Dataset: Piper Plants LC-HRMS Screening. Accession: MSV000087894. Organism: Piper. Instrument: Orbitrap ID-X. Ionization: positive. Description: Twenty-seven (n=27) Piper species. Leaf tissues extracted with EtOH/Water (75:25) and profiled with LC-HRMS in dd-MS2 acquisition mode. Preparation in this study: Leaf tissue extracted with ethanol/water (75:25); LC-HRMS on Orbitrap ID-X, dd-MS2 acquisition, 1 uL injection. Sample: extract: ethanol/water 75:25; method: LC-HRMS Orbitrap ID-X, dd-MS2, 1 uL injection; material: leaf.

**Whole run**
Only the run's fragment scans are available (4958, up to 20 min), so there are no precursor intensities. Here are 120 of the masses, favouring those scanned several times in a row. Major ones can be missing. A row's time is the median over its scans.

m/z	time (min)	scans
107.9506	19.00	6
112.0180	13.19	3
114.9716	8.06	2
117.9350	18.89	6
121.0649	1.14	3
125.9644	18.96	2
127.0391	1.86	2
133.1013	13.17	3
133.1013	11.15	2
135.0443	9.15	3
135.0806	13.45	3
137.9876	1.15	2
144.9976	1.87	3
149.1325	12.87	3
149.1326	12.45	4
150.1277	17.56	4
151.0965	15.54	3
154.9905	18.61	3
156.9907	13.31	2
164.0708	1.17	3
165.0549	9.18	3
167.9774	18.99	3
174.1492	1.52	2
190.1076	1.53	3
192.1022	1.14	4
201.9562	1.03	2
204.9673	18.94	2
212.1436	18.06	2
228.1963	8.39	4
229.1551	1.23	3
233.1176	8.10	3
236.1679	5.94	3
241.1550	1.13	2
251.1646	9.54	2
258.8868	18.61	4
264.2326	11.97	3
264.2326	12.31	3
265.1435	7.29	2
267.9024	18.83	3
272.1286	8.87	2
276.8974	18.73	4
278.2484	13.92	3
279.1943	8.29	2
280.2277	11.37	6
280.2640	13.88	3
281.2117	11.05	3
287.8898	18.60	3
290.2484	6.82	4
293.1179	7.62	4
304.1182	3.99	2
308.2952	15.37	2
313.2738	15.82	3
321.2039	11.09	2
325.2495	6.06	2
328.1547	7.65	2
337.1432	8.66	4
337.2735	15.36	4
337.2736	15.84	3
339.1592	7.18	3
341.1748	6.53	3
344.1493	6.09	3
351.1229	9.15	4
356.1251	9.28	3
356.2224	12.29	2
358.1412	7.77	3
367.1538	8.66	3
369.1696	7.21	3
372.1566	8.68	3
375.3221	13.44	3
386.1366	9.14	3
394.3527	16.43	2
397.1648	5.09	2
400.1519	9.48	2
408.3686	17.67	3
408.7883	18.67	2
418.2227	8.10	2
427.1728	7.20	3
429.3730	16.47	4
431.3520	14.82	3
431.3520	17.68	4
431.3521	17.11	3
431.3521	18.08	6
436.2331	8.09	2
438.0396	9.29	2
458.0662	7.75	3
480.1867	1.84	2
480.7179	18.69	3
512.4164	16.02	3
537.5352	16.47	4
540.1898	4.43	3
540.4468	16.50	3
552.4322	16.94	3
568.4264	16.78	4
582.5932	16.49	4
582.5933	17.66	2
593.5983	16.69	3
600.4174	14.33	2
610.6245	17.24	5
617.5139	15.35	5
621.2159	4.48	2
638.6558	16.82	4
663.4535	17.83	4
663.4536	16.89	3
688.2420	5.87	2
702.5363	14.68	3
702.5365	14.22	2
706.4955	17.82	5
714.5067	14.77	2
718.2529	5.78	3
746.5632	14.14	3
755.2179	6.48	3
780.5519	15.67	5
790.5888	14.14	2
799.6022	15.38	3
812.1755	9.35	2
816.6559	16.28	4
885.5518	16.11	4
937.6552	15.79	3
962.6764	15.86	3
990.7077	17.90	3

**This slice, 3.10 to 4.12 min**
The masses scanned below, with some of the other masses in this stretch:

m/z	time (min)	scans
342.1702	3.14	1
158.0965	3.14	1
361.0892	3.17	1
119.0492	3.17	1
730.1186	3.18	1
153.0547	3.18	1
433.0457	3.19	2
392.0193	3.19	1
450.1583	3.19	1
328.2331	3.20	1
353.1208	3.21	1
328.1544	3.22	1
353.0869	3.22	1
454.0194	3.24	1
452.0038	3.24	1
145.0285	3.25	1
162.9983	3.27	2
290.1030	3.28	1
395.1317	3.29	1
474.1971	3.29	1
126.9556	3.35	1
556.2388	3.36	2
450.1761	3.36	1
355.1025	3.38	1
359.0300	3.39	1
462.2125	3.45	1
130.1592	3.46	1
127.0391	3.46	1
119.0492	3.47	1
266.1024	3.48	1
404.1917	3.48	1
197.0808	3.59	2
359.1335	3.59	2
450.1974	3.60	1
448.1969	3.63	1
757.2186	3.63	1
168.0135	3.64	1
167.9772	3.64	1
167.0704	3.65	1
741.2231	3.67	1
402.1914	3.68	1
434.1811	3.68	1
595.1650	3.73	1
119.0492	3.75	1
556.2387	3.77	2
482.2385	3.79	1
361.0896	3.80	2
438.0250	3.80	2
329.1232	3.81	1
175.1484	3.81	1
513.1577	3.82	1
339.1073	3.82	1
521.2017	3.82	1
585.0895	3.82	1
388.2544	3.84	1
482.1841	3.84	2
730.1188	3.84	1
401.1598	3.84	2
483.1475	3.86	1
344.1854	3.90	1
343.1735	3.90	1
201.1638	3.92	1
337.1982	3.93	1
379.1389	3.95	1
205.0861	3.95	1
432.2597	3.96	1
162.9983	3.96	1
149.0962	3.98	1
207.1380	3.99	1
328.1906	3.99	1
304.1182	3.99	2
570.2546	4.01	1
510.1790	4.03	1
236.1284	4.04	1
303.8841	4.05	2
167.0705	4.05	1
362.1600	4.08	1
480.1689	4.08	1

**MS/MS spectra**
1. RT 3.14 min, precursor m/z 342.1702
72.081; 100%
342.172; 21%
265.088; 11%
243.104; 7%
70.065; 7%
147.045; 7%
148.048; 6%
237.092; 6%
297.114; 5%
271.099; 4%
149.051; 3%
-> Tentatively COC1=CC23CC[N+](C)(C)C(Cc4ccc(OC)c(O)c42)C3=CC1=O or a related isomer (C20H24NO4, [M]+).
Annotated peaks: m/z 342.172 precursor; m/z 147.045 C9H7O2+ (loss of C11H17NO2); m/z 72.081 C4H10N+; m/z 70.065 C4H8N+
Structure candidates, most likely first: COC1=CC23CC[N+](C)(C)C(Cc4ccc(OC)c(O)c42)C3=CC1=O as [M]+: 0.30; COC1=CC2(CCN(C)C)C(=CC1=O)C=Cc1ccc(OC)c(O)c12 as [M+H]+: 0.18; something else: 0.52

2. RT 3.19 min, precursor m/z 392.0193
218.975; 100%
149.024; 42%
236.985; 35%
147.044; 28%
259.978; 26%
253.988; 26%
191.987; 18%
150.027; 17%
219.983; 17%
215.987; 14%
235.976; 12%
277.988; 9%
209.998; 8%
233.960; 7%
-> Reads as inorganic or metal-containing ion.

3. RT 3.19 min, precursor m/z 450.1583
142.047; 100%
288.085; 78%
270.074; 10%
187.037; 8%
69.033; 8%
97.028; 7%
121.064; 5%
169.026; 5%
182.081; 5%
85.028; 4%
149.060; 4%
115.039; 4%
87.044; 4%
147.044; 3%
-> Formula candidates: C16H29NNaO12+, score 0.14. By mass alone: 121.064 C8H9O+, 97.028 C5H5O2+, 69.033 C4H5O+.

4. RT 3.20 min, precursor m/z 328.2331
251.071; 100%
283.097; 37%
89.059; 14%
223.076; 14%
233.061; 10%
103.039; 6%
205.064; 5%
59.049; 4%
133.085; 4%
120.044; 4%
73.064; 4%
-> By mass alone: 103.039 C4H7O3+, 89.059 C4H9O2+.

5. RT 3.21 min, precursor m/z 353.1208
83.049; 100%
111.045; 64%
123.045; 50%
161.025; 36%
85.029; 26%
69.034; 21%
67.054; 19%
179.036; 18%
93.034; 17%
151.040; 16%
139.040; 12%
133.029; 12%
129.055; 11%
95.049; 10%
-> By mass alone: 95.049 C6H7O+, 93.034 C6H5O+, 85.029 C4H5O2+, 83.049 C5H7O+, 69.034 C4H5O+, 67.054 C5H7+.

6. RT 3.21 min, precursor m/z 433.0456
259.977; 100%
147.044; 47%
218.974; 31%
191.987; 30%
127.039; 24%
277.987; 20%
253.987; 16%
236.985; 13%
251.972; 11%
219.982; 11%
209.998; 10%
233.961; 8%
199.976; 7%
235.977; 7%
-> Reads as metal adduct ion.

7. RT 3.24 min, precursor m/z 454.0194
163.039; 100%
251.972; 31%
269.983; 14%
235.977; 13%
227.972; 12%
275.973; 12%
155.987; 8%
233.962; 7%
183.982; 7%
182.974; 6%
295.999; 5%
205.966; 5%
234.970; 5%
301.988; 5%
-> Reads as calcium adduct ion (CaC12H18N2O12S+).

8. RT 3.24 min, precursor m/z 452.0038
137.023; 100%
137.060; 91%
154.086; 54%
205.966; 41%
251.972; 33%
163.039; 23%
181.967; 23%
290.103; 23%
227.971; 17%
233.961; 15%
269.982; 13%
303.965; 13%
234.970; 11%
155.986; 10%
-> Reads as inorganic or metal-containing ion. A better scan would help confirm this.

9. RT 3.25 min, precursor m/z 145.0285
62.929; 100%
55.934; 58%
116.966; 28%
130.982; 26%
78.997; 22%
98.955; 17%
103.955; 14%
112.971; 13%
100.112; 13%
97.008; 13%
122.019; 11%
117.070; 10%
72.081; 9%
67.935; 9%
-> Ion formula probably C9H5O2+. Some main peaks are unassigned, so the spectrum may be mixed.

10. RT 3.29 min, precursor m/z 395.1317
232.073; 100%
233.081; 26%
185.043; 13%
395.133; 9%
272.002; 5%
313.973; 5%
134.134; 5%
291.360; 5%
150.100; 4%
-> Unassigned.

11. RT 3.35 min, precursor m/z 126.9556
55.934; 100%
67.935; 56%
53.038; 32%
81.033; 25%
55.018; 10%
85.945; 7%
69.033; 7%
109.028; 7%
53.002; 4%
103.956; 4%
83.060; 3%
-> Unassigned.

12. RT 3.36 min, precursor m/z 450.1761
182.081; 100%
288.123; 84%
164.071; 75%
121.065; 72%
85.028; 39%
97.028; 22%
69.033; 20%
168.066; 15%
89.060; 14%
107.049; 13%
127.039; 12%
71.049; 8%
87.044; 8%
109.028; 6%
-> Likely formula C22H27NO9 ([M+H]+, ion C22H28NO9+).
Annotated peaks: m/z 288.123 C16H18NO4+ (loss of C6H10O5); m/z 182.081 C9H12NO3+; m/z 168.066 C8H10NO3+; m/z 164.071 C9H10NO2+; m/z 127.039 C6H7O3+; m/z 121.065 C8H9O+; m/z 109.028 C6H5O2+; m/z 107.049 C7H7O+; m/z 97.028 C5H5O2+; m/z 89.060 C4H9O2+; m/z 87.044 C4H7O2+; m/z 85.028 C4H5O2+; m/z 71.049 C4H7O+; m/z 69.033 C4H5O+

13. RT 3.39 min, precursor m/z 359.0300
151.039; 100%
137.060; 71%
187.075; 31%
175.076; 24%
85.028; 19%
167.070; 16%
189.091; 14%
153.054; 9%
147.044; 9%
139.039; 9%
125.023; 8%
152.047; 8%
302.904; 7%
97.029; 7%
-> By mass alone: 153.054 C8H9O3+, 139.039 C7H7O3+, 137.060 C8H9O2+, 125.023 C6H5O3+, 97.029 C5H5O2+, 85.028 C4H5O2+.

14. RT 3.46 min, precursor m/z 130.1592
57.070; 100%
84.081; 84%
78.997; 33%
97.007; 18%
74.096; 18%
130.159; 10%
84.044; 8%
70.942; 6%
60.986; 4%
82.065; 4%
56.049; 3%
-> Ion formula probably C8H20N+. Some main peaks are unassigned, so the spectrum may be mixed.

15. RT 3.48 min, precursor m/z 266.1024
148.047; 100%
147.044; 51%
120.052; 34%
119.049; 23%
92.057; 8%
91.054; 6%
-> Ion formula probably C13H16NO5+. Some main peaks are unassigned, so the spectrum may be mixed.

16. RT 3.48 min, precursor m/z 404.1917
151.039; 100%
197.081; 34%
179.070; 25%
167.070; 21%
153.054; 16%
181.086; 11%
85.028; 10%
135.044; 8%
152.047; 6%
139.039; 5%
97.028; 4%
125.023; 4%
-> Ion formula probably C18H30NO9+.
Annotated peaks: m/z 197.081 C10H13O4+; m/z 181.086 C10H13O3+; m/z 179.070 C10H11O3+; m/z 167.070 C9H11O3+; m/z 153.054 C8H9O3+; m/z 151.039 C8H7O3+; m/z 139.039 C7H7O3+; m/z 135.044 C8H7O2+; m/z 85.028 C4H5O2+

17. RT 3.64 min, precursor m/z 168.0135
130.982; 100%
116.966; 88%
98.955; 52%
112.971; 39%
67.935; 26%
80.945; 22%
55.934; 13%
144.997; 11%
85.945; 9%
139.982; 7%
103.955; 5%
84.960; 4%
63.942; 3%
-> Reads as inorganic or metal-containing ion.

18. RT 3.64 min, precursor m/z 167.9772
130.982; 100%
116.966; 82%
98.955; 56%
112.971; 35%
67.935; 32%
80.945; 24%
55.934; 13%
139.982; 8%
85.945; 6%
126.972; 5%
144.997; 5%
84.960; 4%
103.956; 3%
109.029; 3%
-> Reads as inorganic or metal-containing ion.

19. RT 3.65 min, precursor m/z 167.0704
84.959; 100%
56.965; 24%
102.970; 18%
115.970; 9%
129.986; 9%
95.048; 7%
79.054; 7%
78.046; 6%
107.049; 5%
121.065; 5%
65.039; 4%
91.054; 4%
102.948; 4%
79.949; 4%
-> Ion formula probably C9H11O3+. Possibly formed in the source. Some main peaks are unassigned, so the spectrum may be mixed.

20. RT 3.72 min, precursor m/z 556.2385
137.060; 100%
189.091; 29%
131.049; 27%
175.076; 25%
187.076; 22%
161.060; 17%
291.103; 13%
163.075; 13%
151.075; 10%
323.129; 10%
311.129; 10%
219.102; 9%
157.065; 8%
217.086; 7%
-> Tentatively COc1cc(C(OC2OC(CO)C(O)C(O)C2O)C(CO)Oc2ccc(C=CCO)cc2OC)ccc1O or a related isomer (C26H34O12, [M+NH4]+).
Annotated peaks: m/z 219.102 C13H15O3+; m/z 217.086 C13H13O3+; m/z 189.091 C12H13O2+; m/z 187.076 C12H11O2+; m/z 175.076 C11H11O2+; m/z 163.075 C10H11O2+; m/z 161.060 C10H9O2+; m/z 157.065 C11H9O+; m/z 151.075 C9H11O2+; m/z 137.060 C8H9O2+; m/z 131.049 C9H7O+

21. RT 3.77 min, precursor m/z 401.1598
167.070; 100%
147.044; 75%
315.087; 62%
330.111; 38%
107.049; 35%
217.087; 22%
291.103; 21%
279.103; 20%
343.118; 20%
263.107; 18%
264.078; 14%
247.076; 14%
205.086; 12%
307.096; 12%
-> Ion formula C22H25O7+; adduct and structure open.
Annotated peaks: m/z 343.118 C19H19O6+ (loss of C3H6O); m/z 330.111 C18H18O6+•; m/z 307.096 C19H15O4+; m/z 264.078 C17H12O3+•; m/z 263.107 C18H15O2+ (loss of C4H10O5); m/z 217.087 C13H13O3+ (loss of C9H12O4); m/z 205.086 C12H13O3+ (loss of C10H12O4); m/z 167.070 C9H11O3+; m/z 147.044 C9H7O2+; m/z 107.049 C7H7O+

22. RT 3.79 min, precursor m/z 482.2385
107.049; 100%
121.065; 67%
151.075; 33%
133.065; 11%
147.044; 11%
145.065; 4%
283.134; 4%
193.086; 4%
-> Ion formula probably C24H36NO9+.
Annotated peaks: m/z 151.075 C9H11O2+; m/z 147.044 C9H7O2+; m/z 145.065 C10H9O+; m/z 133.065 C9H9O+; m/z 121.065 C8H9O+; m/z 107.049 C7H7O+

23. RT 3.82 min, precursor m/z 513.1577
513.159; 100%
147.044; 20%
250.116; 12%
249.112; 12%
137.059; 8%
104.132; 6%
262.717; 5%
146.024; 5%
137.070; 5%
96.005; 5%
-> Likely formula C21H30O13 ([M+Na]+, ion C21H30NaO13+). A better scan would help confirm this.
Annotated peaks: m/z 513.159 precursor; m/z 249.112 C14H17O4+; m/z 147.044 C9H7O2+; m/z 137.059 C8H9O2+
Structure candidates for C21H30O13 [M+Na]+, most likely first: COc1cc(CO)cc(OC)c1OC1OC(COC(=O)CC(C)(O)CC(=O)O)C(O)C(O)C1O (in silico): 0.11; COc1cc(OC2OC(COC(=O)CC(C)(O)CC(=O)O)C(O)C(O)C2O)cc(OC)c1OC (in silico): 0.04; something else: 0.85

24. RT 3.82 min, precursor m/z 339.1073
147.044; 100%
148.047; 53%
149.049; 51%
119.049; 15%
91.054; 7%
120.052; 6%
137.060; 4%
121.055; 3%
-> Likely formula C16H18O8 ([M+H]+, ion C16H19O8+).
Annotated peaks: m/z 147.044 C9H7O2+ (loss of C7H12O6); m/z 119.049 C8H7O+; m/z 91.054 C7H7+

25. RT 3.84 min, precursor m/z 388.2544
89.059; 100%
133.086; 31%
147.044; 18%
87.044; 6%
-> Likely Octaethylene glycol, OCCOCCOCCOCCOCCOCCOCCOCCO (C16H34O9, [M+NH4]+). Class: Organooxygen compounds.
Annotated peaks: m/z 147.044 C9H7O2+; m/z 133.086 C6H13O3+ (piece *CCOCCOCCO); m/z 89.059 C4H9O2+ (piece *CCOCCO); m/z 87.044 C4H7O2+
Structure candidates for C16H34O9 [M+NH4]+, most likely first: Octaethylene glycol, OCCOCCOCCOCCOCCOCCOCCOCCO: 0.90; something else: 0.10

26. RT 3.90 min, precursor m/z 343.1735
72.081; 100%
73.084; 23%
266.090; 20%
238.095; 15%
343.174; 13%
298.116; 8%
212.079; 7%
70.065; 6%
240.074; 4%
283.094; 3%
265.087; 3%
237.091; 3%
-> Likely formula C20H24NO4 ([M]+, ion C20H24NO4+). What was isolated is the M+1 isotope of that ion.

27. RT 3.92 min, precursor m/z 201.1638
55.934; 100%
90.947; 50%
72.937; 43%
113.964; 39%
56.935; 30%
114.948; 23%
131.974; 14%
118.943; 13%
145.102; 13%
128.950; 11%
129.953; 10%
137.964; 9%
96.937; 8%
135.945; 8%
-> Ion formula probably C15H21+. Some main peaks are unassigned, so the spectrum may be mixed.

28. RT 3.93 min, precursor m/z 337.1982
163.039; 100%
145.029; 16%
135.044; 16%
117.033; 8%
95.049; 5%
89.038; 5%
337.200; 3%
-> Formula candidates: C17H30NaO5+, score 0.11. By mass alone: 95.049 C6H7O+.

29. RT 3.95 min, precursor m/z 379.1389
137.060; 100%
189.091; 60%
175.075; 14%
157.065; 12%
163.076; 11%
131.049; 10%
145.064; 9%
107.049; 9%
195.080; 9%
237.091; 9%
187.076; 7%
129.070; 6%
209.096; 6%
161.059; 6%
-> Likely formula C19H22O8 ([M+H]+, ion C19H23O8+).
Annotated peaks: m/z 237.091 C16H13O2+; m/z 209.096 C15H13O+ (loss of C4H10O7); m/z 195.080 C14H11O+ (loss of C5H12O7); m/z 189.091 C12H13O2+ (loss of C7H10O6); m/z 187.076 C12H11O2+ (loss of C7H12O6); m/z 175.075 C11H11O2+; m/z 163.076 C10H11O2+; m/z 161.059 C10H9O2+; m/z 157.065 C11H9O+; m/z 145.064 C10H9O+; m/z 137.060 C8H9O2+; m/z 131.049 C9H7O+; m/z 129.070 C10H9+; m/z 107.049 C7H7O+

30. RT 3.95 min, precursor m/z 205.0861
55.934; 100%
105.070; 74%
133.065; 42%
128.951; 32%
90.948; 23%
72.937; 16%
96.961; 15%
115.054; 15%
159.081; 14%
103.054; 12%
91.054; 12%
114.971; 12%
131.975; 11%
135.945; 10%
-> Ion formula C12H13O3+; adduct and structure open. Some main peaks are unassigned, so the spectrum may be mixed.

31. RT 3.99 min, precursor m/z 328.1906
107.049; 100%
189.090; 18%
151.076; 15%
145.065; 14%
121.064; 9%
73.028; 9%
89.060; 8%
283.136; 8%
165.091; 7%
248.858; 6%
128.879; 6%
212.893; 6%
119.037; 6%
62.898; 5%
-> Likely formula C20H26NO3 ([M]+, ion C20H26NO3+).
Annotated peaks: m/z 189.090 C12H13O2+ (loss of C8H13NO); m/z 165.091 C10H13O2+ (loss of C10H13NO); m/z 151.076 C9H11O2+ (loss of C11H15NO); m/z 145.065 C10H9O+ (loss of C10H17NO2); m/z 121.064 C8H9O+; m/z 107.049 C7H7O+; m/z 73.028 C3H5O2+
Structure candidates for C20H25NO3 [M+H]+, most likely first: CCN1CCc2cc(OC)c(OC)cc2C1Cc1ccc(O)cc1: 0.07; COc1cc2c(cc1OC)C(Cc1ccc([O-])cc1)[N+](C)(C)CC2: 0.04; something else: 0.89

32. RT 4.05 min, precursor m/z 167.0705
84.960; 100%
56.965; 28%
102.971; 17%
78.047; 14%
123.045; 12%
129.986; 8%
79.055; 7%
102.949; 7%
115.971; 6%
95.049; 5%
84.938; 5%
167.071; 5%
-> Reads as calcium adduct ion (CaC3H15N2O3+).

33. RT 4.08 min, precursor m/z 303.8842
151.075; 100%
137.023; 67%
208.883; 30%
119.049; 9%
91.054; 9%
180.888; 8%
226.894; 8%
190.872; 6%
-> Reads as inorganic or metal-containing ion. A better scan would help confirm this.

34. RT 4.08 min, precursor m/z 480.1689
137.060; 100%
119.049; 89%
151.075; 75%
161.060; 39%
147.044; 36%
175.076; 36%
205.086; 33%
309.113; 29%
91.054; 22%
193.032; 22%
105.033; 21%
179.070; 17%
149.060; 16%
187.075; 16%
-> Likely formula C23H29NO8S ([M+H]+, ion C23H30NO8S+).
Annotated peaks: m/z 205.086 C12H13O3+; m/z 193.032 C10H9O2S+; m/z 187.075 C12H11O2+; m/z 179.070 C10H11O3+; m/z 175.076 C11H11O2+; m/z 161.060 C10H9O2+; m/z 151.075 C9H11O2+; m/z 149.060 C9H9O2+; m/z 147.044 C9H7O2+; m/z 137.060 C8H9O2+; m/z 119.049 C8H7O+; m/z 105.033 C7H5O+; m/z 91.054 C7H7+
Structure candidates for C23H29NO8S [M+H]+, most likely first: COc1cc(C(SCC(N)C(=O)O)C(CO)Oc2ccc(C=CCO)cc2OC)ccc1O (in silico): 0.16; something else: 0.84

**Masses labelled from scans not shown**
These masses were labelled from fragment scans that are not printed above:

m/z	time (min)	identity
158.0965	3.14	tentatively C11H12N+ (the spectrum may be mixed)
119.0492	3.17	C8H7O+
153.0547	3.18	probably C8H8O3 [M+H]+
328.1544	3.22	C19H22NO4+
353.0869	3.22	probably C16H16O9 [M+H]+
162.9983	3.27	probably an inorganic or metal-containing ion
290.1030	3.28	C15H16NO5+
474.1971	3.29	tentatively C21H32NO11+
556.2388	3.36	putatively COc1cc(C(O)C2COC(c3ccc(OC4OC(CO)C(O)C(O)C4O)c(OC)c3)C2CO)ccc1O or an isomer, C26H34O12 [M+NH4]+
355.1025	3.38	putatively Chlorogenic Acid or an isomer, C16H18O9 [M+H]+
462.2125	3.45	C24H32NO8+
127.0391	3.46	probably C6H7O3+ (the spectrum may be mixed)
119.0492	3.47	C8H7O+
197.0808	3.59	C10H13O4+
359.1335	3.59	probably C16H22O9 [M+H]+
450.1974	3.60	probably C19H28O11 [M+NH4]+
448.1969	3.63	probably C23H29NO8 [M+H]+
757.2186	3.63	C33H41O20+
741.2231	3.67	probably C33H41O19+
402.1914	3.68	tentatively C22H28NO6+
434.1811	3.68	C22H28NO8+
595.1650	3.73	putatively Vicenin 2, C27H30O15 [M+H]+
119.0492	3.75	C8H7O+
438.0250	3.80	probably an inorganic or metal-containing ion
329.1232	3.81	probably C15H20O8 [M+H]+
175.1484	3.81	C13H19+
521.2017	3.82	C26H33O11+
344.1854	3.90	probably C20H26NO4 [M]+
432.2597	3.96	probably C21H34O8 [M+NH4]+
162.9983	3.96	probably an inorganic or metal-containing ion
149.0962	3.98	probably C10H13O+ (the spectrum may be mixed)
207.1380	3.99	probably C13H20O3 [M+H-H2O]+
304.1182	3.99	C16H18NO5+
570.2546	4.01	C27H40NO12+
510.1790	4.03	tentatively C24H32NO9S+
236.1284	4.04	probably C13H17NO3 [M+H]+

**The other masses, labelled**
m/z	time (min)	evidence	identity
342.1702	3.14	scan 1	tentatively COC1=CC23CC[N+](C)(C)C(Cc4ccc(OC)c(O)c42)C3=CC1=O or an isomer, C20H24NO4 [M]+
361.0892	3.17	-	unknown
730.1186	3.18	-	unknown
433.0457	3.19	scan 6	probably a metal adduct ion
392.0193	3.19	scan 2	probably an inorganic or metal-containing ion
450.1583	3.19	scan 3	unknown
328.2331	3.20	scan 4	unknown
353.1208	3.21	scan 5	unknown
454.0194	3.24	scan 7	probably a calcium adduct ion
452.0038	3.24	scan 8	probably an inorganic or metal-containing ion
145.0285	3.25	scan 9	tentatively C9H5O2+ (the spectrum may be mixed)
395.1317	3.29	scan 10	unknown
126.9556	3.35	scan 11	unknown
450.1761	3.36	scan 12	probably C22H27NO9 [M+H]+
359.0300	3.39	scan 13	unknown
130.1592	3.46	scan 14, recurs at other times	tentatively C8H20N+ (the spectrum may be mixed) (perhaps background, or a peak's tail)
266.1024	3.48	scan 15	tentatively C13H16NO5+ (the spectrum may be mixed)
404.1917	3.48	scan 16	tentatively C18H30NO9+
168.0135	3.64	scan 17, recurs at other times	probably an inorganic or metal-containing ion (perhaps background, or a peak's tail)
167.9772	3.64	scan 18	probably an inorganic or metal-containing ion
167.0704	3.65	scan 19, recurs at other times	tentatively C9H11O3+ (the spectrum may be mixed) (perhaps background, or a peak's tail)
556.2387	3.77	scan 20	tentatively COc1cc(C(OC2OC(CO)C(O)C(O)C2O)C(CO)Oc2ccc(C=CCO)cc2OC)ccc1O or an isomer, C26H34O12 [M+NH4]+
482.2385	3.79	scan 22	tentatively C24H36NO9+
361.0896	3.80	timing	probably [M+Na]+ of the molecule that gives 339.1073 (C16H18O8)
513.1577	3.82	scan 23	probably C21H30O13 [M+Na]+
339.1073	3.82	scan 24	probably C16H18O8 [M+H]+
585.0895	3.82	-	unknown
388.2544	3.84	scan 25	likely Octaethylene glycol, C16H34O9 [M+NH4]+, usually a lab contaminant
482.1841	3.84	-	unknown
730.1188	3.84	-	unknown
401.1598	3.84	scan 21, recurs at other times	C22H25O7+ (perhaps background, or a peak's tail)
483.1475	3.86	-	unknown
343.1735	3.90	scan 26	perhaps an isotope peak of C20H24NO4+
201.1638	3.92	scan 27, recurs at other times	tentatively C15H21+ (the spectrum may be mixed) (perhaps background, or a peak's tail)
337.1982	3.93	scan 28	unknown
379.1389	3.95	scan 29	probably C19H22O8 [M+H]+
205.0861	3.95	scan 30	probably C12H13O3+ (the spectrum may be mixed)
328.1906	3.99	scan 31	probably C20H26NO3 [M]+
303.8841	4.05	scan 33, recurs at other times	probably an inorganic or metal-containing ion (perhaps background, or a peak's tail)
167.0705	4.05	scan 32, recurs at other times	probably a calcium adduct ion (perhaps background, or a peak's tail)
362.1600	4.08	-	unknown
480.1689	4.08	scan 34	probably C23H29NO8S [M+H]+

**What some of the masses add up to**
- At 3.82 min, 2 masses probably come from one molecule, C16H18O8: 339.1073 [M+H]+ and 361.0896 [M+Na]+.